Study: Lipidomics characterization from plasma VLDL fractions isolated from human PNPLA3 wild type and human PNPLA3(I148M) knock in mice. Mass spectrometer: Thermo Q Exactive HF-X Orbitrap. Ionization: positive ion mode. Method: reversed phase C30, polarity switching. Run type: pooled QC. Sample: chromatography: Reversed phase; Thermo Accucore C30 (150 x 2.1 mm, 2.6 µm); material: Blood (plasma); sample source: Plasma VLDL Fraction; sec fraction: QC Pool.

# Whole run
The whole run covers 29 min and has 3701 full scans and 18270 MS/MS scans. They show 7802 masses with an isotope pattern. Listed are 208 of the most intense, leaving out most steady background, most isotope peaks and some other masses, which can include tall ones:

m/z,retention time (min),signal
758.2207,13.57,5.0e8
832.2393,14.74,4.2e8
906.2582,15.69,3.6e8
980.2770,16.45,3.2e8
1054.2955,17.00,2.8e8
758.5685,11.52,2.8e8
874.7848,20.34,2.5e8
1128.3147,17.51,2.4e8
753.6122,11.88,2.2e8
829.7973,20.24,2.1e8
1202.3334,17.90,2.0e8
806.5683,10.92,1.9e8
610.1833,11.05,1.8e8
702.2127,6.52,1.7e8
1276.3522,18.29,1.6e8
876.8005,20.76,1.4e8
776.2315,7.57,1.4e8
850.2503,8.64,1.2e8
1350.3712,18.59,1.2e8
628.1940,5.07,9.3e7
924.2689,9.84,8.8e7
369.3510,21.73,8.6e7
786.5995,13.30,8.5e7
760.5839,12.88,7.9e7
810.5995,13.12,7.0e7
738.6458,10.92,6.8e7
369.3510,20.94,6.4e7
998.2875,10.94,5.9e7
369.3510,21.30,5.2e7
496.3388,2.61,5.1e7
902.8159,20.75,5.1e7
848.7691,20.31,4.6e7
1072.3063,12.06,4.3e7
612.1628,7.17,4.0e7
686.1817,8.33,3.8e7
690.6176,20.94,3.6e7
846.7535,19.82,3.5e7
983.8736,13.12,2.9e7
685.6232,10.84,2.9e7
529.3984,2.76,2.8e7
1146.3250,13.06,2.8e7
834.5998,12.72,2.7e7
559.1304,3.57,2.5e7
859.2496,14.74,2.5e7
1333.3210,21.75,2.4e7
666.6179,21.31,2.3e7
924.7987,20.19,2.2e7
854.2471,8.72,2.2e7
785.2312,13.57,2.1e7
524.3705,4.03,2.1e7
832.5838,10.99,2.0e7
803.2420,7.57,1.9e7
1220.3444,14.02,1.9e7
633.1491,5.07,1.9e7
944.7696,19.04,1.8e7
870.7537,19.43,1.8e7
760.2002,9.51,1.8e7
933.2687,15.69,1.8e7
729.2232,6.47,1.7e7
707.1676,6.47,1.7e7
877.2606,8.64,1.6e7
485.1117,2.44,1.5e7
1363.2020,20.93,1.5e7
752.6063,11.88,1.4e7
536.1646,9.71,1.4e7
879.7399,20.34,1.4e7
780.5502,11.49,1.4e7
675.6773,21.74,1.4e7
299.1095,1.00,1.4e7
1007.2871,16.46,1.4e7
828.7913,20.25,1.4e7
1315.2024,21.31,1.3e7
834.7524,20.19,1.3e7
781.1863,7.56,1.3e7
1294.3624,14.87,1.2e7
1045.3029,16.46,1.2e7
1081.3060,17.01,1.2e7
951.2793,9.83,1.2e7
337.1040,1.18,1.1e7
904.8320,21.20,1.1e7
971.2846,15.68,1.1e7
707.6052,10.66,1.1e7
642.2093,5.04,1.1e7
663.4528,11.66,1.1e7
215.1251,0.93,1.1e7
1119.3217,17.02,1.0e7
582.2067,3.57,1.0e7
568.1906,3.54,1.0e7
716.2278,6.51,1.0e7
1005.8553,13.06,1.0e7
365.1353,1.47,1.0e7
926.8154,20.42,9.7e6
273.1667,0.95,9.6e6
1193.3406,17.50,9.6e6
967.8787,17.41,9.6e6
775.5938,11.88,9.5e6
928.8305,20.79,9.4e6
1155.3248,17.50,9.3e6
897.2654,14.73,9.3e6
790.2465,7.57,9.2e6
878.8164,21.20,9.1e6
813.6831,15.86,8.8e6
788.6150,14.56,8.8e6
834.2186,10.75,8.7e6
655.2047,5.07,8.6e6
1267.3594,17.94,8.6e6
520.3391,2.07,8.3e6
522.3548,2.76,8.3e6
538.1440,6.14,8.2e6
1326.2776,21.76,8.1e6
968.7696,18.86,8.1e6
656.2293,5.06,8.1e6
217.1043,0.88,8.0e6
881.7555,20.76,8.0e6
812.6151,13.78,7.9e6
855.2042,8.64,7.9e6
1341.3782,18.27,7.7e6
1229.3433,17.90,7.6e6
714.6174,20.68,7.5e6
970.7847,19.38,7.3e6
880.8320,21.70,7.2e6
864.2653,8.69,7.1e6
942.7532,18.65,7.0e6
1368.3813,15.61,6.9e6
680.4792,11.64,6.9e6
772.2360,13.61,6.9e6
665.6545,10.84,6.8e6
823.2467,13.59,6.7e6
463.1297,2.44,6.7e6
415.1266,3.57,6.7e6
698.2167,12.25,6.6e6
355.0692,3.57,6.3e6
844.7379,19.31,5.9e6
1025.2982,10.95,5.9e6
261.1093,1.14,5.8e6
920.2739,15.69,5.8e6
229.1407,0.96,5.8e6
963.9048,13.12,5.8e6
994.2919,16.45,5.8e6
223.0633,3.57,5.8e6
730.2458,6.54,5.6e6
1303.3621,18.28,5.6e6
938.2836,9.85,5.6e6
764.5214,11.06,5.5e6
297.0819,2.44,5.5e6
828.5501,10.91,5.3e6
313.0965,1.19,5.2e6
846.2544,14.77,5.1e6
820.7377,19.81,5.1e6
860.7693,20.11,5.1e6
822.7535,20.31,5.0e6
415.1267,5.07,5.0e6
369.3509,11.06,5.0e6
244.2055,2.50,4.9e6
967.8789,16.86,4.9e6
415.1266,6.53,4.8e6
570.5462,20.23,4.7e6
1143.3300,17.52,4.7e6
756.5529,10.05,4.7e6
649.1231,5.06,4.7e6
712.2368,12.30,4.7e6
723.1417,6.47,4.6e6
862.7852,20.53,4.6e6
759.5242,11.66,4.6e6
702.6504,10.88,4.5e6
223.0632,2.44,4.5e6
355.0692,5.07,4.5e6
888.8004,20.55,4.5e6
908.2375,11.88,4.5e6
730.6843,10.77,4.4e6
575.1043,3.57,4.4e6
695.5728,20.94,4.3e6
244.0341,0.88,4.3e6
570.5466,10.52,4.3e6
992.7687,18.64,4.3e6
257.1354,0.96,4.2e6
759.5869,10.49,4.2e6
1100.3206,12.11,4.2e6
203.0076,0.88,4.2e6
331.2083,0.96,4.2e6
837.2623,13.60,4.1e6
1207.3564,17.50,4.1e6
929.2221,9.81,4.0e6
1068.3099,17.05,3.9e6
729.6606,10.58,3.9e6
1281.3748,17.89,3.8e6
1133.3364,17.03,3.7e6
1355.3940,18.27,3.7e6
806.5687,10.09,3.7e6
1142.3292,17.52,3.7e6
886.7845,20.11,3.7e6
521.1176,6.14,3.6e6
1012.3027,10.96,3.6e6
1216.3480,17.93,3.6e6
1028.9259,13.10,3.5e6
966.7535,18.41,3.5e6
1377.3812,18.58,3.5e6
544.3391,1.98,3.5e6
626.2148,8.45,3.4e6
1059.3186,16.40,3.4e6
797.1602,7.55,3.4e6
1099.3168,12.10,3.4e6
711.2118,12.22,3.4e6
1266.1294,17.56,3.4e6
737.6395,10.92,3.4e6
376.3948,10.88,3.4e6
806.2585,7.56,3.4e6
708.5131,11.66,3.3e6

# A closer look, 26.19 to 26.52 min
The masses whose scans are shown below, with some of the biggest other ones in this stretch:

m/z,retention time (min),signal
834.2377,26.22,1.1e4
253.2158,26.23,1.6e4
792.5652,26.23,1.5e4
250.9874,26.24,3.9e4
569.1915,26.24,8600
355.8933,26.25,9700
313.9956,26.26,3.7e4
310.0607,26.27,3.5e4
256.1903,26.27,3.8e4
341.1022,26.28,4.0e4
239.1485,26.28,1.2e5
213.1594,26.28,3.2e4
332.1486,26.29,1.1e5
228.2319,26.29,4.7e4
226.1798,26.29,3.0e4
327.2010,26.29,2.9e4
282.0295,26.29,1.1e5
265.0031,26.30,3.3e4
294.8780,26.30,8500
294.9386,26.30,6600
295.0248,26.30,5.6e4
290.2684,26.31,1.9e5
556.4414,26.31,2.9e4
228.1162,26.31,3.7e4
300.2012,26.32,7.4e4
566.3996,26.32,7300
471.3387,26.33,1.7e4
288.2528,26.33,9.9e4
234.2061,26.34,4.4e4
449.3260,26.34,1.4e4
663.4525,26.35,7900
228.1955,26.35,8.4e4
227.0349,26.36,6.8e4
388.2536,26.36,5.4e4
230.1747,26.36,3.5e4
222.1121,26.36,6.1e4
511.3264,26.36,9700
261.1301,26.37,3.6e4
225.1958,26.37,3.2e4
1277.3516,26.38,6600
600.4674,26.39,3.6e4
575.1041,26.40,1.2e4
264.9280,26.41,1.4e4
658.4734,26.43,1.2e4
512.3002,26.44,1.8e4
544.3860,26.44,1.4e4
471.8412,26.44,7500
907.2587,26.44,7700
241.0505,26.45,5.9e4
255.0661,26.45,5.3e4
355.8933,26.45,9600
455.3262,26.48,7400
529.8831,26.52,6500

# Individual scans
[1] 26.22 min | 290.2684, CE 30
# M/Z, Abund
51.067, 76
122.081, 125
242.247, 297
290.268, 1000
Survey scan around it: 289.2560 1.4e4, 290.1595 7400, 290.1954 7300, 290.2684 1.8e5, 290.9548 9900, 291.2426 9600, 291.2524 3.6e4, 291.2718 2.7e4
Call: Ion formula C16H36NO3+; adduct and structure open.
Fragment ions:
122.081 = C4H12NO3+
242.247 = C15H32NO+ (loss of CH4O2)
290.268 = precursor

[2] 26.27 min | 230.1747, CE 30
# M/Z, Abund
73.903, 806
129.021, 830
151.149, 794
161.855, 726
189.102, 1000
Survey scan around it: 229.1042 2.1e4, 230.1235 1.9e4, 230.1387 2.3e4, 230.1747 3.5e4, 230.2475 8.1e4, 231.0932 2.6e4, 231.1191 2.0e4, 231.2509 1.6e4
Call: Best ion formula, uncertain: C12H24NO3+. The spectrum may be mixed.

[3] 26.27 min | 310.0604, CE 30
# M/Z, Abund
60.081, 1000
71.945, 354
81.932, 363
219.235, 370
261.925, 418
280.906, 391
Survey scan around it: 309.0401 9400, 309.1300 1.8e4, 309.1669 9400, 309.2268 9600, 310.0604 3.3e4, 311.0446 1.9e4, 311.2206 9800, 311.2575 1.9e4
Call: Reads as inorganic or metal-containing ion.

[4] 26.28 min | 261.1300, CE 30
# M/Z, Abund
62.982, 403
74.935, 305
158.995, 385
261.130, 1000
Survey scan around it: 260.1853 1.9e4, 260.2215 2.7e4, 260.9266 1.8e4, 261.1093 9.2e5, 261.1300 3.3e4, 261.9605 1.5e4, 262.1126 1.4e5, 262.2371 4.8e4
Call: Best ion formula, uncertain: C10H22NaO6+. This ion alone may not settle the call. The spectrum may be mixed.

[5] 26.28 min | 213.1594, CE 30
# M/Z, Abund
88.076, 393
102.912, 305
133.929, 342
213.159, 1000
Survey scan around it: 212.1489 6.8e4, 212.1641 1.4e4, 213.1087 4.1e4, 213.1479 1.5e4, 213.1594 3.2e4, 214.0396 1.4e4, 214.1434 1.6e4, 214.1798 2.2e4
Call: C11H21N2O2+; most likely C11H20N2O2 as [M+H]+. No structure assigned. The spectrum may be mixed.

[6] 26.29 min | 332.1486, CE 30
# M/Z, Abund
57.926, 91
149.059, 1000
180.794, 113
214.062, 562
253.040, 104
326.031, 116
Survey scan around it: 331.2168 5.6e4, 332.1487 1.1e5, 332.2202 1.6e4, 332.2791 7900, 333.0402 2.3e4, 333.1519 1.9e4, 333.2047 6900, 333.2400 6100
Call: Best ion formula, uncertain: C18H22NO5+.
Fragment ions:
149.059 = C9H9O2+
214.062 = C13H10O3+•

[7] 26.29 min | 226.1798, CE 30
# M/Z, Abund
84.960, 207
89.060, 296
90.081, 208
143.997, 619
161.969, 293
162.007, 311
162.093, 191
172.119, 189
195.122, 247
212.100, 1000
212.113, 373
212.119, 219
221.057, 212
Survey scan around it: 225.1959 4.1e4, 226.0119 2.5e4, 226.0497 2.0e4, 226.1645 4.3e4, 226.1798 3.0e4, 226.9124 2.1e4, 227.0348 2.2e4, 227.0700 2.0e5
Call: Small ions: 89.060 C4H9O2+. Often a marker: 89.060 (polyethylene glycol unit); isomers are possible. The spectrum may be mixed.

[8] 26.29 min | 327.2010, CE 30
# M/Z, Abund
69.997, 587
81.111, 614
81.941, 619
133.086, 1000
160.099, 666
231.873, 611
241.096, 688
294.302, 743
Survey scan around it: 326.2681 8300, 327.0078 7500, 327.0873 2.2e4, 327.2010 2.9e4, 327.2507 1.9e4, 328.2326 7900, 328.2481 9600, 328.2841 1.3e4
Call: [M+H]+ of C14H30O8; best candidate, uncertain: heptaethylene glycol, OCCOCCOCCOCCOCCOCCOCCO. Much of the strong signal is not assigned to this ion. The spectrum may be mixed.

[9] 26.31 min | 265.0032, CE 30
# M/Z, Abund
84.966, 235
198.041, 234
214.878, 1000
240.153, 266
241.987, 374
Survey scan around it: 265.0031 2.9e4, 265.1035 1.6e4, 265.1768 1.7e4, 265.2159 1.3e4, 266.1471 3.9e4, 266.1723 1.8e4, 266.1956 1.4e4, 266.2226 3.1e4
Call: Reads as inorganic or metal-containing ion. The spectrum may be mixed.

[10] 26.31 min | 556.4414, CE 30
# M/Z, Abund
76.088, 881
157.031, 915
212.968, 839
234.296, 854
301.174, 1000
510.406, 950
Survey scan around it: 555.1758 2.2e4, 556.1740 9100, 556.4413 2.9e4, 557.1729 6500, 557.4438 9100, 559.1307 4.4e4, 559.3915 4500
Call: Best ion formula, uncertain: C28H62NO9+. A better scan would help confirm this. Much of the strong signal is not assigned to this ion.

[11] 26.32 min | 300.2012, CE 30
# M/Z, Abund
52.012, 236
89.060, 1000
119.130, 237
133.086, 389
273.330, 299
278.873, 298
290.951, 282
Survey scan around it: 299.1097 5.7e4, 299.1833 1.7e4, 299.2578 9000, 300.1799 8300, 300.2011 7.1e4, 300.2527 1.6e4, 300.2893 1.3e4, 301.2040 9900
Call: Best ion formula, uncertain: C12H30NO7+.
Possible structures for C12H26O7 [M+NH4]+ (probability):
Hexaethylene glycol, OCCOCCOCCOCCOCCOCCO (47%)
not listed (53%)
Fragment ions:
89.060 = C4H9O2+
133.086 = C6H13O3+

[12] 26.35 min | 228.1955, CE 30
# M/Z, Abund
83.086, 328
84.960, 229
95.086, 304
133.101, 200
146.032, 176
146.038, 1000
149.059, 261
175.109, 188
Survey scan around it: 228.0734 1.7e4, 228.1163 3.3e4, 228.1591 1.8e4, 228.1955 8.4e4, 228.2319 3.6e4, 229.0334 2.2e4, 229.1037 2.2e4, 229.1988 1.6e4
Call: Best ion formula, uncertain: C13H26NO2+. The spectrum may be mixed.

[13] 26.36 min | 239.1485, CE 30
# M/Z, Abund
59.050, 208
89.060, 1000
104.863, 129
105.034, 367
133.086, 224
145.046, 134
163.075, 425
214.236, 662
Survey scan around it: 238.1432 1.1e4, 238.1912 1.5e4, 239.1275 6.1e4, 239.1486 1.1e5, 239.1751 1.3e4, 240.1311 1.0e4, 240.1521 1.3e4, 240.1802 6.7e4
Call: C10H23O6+; most likely C10H22O6 as [M+H]+. No structure assigned.
Fragment ions:
59.050 = C3H7O+
89.060 = C4H9O2+
105.034 = C7H5O+
133.086 = C6H13O3+

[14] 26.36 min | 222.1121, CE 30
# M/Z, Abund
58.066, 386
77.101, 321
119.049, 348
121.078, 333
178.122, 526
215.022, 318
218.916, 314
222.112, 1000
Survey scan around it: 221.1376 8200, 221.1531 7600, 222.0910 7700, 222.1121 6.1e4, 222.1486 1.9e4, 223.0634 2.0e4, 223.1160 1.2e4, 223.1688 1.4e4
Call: Best ion formula, uncertain: C12H16NO3+.

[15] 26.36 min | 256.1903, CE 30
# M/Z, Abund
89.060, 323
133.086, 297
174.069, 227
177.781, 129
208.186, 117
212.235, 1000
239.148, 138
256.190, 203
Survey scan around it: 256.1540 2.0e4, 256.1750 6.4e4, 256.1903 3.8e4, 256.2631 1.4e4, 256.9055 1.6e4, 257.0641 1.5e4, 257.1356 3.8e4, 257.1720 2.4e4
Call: Best ion formula, uncertain: C14H26NO3+. This spectrum alone may not be enough to confirm it. Much of the strong signal is not assigned to this ion. The spectrum may be mixed.

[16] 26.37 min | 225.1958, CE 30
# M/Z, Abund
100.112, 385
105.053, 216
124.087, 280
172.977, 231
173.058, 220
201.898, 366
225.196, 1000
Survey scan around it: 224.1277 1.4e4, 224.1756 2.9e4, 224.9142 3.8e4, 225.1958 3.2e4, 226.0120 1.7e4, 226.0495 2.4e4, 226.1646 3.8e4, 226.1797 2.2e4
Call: [M+H]+ of C13H24N2O; best candidate, uncertain: Dicyclohexylurea, O=C(NC1CCCCC1)NC1CCCCC1. The spectrum may be mixed.

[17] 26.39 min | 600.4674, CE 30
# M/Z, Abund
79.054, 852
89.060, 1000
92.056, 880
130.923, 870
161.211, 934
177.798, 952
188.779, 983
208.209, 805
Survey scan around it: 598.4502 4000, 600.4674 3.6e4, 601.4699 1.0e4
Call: [M+NH4]+ of C30H62O10; a weak lead is Polidocanol, CCCCCCCCCCCCOCCOCCOCCOCCOCCOCCOCCOCCOCCO or something close to it. Much of the strong signal is not assigned to this ion.

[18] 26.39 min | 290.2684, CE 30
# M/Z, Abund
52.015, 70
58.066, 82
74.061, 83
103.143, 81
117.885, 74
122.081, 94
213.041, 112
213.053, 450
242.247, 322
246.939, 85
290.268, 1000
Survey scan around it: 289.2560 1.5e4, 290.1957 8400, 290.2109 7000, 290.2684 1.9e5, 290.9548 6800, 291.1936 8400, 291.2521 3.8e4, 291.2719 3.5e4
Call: Best ion formula, uncertain: C16H36NO3+. A better scan would help confirm this.

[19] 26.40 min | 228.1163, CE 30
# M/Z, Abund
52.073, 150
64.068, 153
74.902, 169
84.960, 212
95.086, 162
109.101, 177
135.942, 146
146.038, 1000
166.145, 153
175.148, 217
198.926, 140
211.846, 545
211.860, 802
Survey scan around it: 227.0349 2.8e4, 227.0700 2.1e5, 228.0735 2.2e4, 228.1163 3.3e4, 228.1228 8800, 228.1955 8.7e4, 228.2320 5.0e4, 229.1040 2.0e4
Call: Small ions: 109.101 C8H13+, 95.086 C7H11+. The spectrum may be mixed.

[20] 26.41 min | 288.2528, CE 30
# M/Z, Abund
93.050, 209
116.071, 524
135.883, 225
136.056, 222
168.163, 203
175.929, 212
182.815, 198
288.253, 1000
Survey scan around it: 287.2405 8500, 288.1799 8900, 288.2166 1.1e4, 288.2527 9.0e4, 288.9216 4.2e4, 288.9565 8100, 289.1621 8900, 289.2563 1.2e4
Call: Ion formula C16H34NO3+; adduct and structure open.

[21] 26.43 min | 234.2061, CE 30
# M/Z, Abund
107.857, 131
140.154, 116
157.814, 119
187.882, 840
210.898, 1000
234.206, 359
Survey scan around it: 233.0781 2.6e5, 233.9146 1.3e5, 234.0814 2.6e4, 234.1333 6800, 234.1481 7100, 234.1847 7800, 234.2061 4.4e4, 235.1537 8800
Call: Reads as inorganic or metal-containing ion. A better scan would help confirm this. The spectrum may be mixed.

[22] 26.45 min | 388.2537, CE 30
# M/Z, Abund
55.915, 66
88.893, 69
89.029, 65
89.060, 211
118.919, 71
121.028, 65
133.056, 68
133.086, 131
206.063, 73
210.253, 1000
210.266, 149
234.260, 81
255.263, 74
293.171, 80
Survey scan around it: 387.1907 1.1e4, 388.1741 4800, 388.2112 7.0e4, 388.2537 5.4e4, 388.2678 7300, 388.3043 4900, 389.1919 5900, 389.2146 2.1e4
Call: Best ion formula, uncertain: C16H38NO9+. Much of the strong signal is not assigned to this ion. The spectrum may be mixed.

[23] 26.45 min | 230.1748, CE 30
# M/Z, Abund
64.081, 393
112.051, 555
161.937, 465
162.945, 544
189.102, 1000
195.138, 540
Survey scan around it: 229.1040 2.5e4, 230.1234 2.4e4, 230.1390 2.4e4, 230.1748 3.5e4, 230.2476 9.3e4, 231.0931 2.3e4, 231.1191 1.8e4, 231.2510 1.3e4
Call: Best ion formula, uncertain: C12H24NO3+. The spectrum may be mixed.

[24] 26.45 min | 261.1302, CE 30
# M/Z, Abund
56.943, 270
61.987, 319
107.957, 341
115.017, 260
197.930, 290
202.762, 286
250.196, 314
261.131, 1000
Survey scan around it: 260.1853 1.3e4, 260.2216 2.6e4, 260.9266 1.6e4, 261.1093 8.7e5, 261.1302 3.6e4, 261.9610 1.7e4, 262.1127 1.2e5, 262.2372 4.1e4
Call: Ion formula C10H22NaO6+; adduct and structure open. This ion alone may not settle the call. The spectrum may be mixed.

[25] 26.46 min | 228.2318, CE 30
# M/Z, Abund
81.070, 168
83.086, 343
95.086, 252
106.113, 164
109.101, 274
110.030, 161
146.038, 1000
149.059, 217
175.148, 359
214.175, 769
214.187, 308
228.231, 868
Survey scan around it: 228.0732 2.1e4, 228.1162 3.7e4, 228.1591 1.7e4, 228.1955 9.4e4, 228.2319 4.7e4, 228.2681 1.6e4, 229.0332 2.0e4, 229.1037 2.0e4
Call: Best ion formula, uncertain: C14H30NO+. This spectrum alone may not be enough to confirm it. Much of the strong signal is not assigned to this ion. The spectrum may be mixed.

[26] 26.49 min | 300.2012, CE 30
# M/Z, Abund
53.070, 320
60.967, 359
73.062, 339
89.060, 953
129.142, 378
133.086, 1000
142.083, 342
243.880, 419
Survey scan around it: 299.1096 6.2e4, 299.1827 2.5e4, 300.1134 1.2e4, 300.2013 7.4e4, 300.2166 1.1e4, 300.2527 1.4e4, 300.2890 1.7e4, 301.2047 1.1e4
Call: [M+NH4]+ of C12H26O7; best candidate, uncertain: Hexaethylene glycol, OCCOCCOCCOCCOCCOCCO. Much of the strong signal is not assigned to this ion.

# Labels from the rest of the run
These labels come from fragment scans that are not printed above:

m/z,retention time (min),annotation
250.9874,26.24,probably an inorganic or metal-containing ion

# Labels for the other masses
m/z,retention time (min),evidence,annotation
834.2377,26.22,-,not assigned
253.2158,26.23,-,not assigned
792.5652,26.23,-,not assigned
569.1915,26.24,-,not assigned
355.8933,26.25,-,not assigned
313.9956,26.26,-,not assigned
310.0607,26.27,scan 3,probably an inorganic or metal-containing ion
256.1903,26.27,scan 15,tentatively C14H26NO3+ (the spectrum may be mixed)
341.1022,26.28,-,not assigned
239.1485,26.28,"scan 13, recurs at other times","probably C10H22O6 [M+H]+ (perhaps background, or a peak's tail)"
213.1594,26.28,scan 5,probably C11H20N2O2 [M+H]+ (the spectrum may be mixed)
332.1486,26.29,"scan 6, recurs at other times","tentatively C18H22NO5+ (perhaps background, or a peak's tail)"
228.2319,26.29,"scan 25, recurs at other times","tentatively C14H30NO+ (the spectrum may be mixed) (perhaps background, or a peak's tail)"
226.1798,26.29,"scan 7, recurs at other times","not assigned (perhaps background, or a peak's tail)"
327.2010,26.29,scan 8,"tentatively heptaethylene glycol, C14H30O8 [M+H]+ (the spectrum may be mixed), usually a lab contaminant"
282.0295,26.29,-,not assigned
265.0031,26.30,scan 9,probably an inorganic or metal-containing ion
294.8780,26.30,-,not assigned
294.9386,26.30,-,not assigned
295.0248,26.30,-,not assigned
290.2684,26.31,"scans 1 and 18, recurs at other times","C16H36NO3+ (perhaps background, or a peak's tail)"
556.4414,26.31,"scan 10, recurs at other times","tentatively C28H62NO9+ (the spectrum may be mixed) (perhaps background, or a peak's tail)"
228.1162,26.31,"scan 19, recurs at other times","not assigned (perhaps background, or a peak's tail)"
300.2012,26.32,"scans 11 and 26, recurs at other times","tentatively Hexaethylene glycol, C12H26O7 [M+NH4]+ (the spectrum may be mixed), usually a lab contaminant (perhaps background, or a peak's tail)"
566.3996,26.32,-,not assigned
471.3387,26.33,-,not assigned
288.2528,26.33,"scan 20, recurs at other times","probably C16H34NO3+ (perhaps background, or a peak's tail)"
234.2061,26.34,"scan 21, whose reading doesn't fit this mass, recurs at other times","not assigned (perhaps background, or a peak's tail)"
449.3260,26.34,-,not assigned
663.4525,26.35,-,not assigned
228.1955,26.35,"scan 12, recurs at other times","tentatively C13H26NO2+ (the spectrum may be mixed) (perhaps background, or a peak's tail)"
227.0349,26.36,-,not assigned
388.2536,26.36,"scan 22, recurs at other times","tentatively C16H38NO9+ (the spectrum may be mixed) (perhaps background, or a peak's tail)"
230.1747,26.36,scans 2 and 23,tentatively C12H24NO3+ (the spectrum may be mixed)
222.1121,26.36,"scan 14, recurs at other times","tentatively C12H16NO3+ (perhaps background, or a peak's tail)"
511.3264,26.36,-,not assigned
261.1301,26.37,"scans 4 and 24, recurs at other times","tentatively C10H22NaO6+ (the spectrum may be mixed) (perhaps background, or a peak's tail)"
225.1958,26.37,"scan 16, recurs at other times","tentatively Dicyclohexylurea, C13H24N2O [M+H]+ (the spectrum may be mixed), usually a lab contaminant (perhaps background, or a peak's tail)"
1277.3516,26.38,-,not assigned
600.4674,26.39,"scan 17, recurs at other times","tentatively Polidocanol or an isomer, C30H62O10 [M+NH4]+ (the spectrum may be mixed), usually a lab contaminant (perhaps background, or a peak's tail)"
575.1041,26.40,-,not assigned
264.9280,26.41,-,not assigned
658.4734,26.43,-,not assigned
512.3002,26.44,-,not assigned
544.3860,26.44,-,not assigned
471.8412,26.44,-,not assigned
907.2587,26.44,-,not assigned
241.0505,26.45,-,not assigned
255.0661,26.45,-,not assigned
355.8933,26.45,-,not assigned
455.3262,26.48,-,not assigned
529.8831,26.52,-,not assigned